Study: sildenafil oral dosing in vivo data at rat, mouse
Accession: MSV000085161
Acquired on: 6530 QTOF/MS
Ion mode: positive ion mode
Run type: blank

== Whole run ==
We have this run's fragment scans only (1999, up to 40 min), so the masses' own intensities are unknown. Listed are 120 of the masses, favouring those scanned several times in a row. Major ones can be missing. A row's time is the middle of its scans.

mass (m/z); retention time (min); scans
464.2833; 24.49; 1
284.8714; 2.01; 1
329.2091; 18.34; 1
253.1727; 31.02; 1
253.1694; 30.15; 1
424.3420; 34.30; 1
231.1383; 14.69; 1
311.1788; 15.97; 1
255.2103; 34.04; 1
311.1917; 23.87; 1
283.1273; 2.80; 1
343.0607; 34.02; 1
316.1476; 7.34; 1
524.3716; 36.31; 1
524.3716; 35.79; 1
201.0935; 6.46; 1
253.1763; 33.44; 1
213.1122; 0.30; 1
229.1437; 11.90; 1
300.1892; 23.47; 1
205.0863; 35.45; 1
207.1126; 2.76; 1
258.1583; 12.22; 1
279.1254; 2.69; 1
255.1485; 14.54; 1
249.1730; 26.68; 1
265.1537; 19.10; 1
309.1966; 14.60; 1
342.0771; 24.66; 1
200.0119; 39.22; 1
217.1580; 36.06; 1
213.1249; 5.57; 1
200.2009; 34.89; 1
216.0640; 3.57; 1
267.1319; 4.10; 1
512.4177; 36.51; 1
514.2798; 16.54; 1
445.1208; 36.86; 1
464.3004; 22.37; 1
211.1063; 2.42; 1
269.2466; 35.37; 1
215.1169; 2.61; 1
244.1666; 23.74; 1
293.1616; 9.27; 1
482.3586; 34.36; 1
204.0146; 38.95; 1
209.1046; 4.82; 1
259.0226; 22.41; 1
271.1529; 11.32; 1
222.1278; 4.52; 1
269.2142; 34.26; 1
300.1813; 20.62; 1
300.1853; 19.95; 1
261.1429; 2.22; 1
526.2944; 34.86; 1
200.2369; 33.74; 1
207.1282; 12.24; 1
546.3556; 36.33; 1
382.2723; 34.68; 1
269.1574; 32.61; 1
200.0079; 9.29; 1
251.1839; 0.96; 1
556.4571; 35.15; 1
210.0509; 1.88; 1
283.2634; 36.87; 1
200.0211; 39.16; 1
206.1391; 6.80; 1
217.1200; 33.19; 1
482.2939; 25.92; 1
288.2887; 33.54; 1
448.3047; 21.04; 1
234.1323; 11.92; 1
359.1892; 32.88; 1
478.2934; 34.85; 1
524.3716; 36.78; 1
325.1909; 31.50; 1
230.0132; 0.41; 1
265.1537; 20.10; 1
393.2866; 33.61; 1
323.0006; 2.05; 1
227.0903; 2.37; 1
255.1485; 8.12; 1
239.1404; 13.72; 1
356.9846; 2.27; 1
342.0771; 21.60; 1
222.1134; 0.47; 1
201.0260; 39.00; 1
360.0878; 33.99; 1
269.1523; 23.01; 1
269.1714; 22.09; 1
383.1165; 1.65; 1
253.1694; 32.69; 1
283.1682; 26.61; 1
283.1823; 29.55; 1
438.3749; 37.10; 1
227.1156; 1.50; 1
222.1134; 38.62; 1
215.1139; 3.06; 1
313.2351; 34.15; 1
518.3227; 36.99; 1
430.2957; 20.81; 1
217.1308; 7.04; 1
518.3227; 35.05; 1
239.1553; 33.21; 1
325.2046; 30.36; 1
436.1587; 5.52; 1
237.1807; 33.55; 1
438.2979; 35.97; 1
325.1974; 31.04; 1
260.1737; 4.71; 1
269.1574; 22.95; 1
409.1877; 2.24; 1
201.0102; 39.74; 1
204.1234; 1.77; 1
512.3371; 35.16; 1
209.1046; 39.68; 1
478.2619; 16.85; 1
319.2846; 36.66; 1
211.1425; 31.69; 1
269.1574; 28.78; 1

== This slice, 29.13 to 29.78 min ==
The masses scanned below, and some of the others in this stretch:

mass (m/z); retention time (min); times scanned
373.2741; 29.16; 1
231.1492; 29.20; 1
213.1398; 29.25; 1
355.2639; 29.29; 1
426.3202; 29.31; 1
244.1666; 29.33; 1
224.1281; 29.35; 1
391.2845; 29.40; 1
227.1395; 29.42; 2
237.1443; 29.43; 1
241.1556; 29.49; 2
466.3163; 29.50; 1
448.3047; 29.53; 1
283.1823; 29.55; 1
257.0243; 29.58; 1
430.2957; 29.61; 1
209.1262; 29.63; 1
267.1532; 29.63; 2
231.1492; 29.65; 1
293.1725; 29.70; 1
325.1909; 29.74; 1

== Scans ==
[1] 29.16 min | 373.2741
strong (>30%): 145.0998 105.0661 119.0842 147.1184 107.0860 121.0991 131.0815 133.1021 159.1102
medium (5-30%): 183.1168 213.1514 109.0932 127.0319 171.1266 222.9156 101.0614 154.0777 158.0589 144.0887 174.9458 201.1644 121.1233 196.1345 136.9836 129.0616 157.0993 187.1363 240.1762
Ion formula probably C24H37O3+. Much of the strong signal is not assigned to this ion.

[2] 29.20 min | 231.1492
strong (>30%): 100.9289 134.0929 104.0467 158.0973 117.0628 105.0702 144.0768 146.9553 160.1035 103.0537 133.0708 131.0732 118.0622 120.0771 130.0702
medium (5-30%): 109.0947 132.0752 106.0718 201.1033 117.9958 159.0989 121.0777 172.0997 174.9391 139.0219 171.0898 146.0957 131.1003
Ion formula probably C14H19N2O+. Much of the strong signal is not assigned to this ion.

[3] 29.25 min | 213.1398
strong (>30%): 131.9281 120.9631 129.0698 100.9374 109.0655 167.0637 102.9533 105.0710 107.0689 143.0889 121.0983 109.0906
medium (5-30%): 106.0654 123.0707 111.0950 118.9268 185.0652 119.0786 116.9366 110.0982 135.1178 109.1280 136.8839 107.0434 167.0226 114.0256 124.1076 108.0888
By mass alone: 129.0698 C10H9+, 106.0654 C7H8N+. Formula: undetermined. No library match.

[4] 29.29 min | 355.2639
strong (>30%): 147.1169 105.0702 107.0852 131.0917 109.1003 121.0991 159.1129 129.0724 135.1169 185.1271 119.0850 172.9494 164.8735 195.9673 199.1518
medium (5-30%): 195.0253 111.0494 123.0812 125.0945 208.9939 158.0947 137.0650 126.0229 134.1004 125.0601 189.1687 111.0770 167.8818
Ion formula probably C24H35O2+. A better scan would help confirm this. Much of the strong signal is not assigned to this ion.

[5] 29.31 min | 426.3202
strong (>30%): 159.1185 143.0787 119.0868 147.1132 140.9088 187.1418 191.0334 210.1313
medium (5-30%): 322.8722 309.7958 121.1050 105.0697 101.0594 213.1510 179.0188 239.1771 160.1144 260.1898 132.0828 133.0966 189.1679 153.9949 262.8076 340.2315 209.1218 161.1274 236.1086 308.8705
Ion formula probably C24H44NO5+. A better scan would help confirm this. Much of the strong signal is not assigned to this ion.

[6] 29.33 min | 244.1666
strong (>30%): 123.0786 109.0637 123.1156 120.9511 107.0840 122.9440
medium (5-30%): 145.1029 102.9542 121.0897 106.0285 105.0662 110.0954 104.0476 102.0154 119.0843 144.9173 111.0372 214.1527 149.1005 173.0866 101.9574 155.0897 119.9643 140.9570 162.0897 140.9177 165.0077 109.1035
By mass alone: 105.0662 C3H9N2O2+. Formula: undetermined. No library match.

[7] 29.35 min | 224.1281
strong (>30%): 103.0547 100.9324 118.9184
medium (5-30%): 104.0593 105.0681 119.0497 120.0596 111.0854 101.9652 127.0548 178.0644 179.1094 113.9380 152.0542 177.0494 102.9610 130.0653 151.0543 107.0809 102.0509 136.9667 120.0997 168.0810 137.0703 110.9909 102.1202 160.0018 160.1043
Composition C12H18NO3+; not identified further. Much of the strong signal is not assigned to this ion.

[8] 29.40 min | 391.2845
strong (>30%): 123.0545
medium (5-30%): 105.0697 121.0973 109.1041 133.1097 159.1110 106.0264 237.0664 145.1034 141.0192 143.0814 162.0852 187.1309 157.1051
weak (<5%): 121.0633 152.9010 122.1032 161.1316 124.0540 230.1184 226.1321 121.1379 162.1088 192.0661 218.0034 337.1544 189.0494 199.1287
Likely formula C24H38O4 ([M+H]+, ion C24H39O4+). Much of the strong signal is not assigned to this ion.

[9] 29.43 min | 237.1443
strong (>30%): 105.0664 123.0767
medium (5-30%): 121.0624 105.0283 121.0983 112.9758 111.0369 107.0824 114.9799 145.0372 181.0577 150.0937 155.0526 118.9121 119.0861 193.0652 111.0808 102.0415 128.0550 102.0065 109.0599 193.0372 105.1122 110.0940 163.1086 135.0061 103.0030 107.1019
By mass alone: 105.0664 C3H9N2O2+. Formula: undetermined. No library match.

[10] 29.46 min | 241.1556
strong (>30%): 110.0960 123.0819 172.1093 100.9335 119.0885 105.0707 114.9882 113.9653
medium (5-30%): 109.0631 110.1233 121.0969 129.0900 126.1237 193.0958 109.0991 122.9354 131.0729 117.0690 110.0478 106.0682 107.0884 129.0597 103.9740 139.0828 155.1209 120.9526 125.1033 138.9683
Ion formula probably C12H21N2O3+. A better scan would help confirm this. Much of the strong signal is not assigned to this ion.

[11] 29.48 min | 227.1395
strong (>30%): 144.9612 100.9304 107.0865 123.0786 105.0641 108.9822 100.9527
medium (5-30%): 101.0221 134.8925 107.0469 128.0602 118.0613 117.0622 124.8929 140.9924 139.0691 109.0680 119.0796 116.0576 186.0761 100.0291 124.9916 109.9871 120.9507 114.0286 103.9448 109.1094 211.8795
Formula: undetermined. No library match.

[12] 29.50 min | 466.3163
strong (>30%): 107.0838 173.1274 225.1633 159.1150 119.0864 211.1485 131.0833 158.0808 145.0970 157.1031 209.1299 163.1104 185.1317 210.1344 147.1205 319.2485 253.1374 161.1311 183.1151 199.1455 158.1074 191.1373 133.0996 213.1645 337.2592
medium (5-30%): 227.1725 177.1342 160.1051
Composition C26H44NO6+; not identified further. Much of the strong signal is not assigned to this ion.

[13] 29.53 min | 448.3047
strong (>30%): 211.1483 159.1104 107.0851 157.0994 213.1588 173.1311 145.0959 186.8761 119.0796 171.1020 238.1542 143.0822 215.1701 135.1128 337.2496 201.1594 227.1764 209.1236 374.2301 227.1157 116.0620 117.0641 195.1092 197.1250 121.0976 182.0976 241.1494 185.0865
Ion formula probably C26H42NO5+. Much of the strong signal is not assigned to this ion.

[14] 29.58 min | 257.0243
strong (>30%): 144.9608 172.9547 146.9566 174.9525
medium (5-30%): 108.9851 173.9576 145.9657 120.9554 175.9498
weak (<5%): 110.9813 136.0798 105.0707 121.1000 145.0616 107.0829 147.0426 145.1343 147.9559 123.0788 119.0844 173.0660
Reads as inorganic or metal-containing ion.

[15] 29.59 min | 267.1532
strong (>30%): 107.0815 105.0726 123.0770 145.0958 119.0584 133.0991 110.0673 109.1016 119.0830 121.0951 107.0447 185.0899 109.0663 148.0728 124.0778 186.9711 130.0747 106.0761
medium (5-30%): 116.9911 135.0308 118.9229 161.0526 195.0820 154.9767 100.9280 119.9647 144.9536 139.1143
Neutral losses: C6H10O4 to 121.0951. By mass alone: 109.1016 C8H13+, 107.0815 C3H11N2O2+. Formula: undetermined. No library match.

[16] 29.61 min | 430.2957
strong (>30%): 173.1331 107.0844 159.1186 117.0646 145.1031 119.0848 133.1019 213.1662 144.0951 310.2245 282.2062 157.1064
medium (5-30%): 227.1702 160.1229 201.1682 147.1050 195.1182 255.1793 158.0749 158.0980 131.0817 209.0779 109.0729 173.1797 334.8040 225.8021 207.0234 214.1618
Ion formula probably C26H40NO4+. Much of the strong signal is not assigned to this ion.

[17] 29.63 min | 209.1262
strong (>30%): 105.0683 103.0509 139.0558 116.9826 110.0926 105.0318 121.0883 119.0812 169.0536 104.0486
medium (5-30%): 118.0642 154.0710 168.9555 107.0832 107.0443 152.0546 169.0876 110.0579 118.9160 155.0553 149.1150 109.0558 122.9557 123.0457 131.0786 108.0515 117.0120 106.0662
The ion at 105.0683 would be the monomer if this is a proton-bound dimer. Neutral losses: C6H6 to 131.0786. By mass alone: 119.0812 C4H11N2O2+. Formula: undetermined. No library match.

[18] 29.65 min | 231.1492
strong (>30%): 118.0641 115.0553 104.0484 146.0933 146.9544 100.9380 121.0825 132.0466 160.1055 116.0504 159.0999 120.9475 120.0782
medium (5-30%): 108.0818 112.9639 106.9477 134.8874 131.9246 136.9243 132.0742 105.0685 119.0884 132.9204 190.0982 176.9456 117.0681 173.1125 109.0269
Formula: undetermined. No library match.

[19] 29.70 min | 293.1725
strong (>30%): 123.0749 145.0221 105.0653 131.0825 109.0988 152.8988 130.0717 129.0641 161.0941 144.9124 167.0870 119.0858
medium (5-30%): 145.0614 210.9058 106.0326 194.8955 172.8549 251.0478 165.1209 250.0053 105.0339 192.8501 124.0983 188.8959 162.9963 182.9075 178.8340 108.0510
By mass alone: 105.0653 C3H9N2O2+. Formula: undetermined. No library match.

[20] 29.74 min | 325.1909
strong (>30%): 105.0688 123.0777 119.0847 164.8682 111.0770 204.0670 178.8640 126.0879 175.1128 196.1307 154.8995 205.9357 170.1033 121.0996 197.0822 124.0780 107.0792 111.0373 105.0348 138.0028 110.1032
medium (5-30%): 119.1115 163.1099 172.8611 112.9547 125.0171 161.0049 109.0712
Ion formula probably C20H25N2O2+. Much of the strong signal is not assigned to this ion.

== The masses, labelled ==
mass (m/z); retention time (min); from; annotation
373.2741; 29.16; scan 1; tentatively C24H37O3+ (the spectrum may be mixed)
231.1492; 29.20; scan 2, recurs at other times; tentatively C14H19N2O+ (the spectrum may be mixed) (perhaps background, or a peak's tail)
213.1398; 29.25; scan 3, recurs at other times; no label (perhaps background, or a peak's tail)
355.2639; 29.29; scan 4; tentatively C24H35O2+ (the spectrum may be mixed)
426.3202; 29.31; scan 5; tentatively C24H44NO5+ (the spectrum may be mixed)
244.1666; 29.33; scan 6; no label
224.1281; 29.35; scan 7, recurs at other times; probably C12H18NO3+ (the spectrum may be mixed) (perhaps background, or a peak's tail)
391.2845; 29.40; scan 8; probably C24H38O4 [M+H]+ (the spectrum may be mixed)
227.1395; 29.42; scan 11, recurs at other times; no label (perhaps background, or a peak's tail)
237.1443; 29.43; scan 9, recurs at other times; no label (perhaps background, or a peak's tail)
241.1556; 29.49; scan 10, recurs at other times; tentatively C12H21N2O3+ (the spectrum may be mixed) (perhaps background, or a peak's tail)
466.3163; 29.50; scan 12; probably C26H44NO6+ (the spectrum may be mixed)
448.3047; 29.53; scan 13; tentatively C26H42NO5+ (the spectrum may be mixed)
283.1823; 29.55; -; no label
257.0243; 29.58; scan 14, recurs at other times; probably an inorganic or metal-containing ion (perhaps background, or a peak's tail)
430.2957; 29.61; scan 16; tentatively C26H40NO4+ (the spectrum may be mixed)
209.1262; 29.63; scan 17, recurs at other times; no label (perhaps background, or a peak's tail)
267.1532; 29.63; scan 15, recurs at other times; no label (perhaps background, or a peak's tail)
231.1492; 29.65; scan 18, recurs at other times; no label (perhaps background, or a peak's tail)
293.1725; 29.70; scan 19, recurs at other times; no label (perhaps background, or a peak's tail)
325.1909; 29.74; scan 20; tentatively C20H25N2O2+ (the spectrum may be mixed)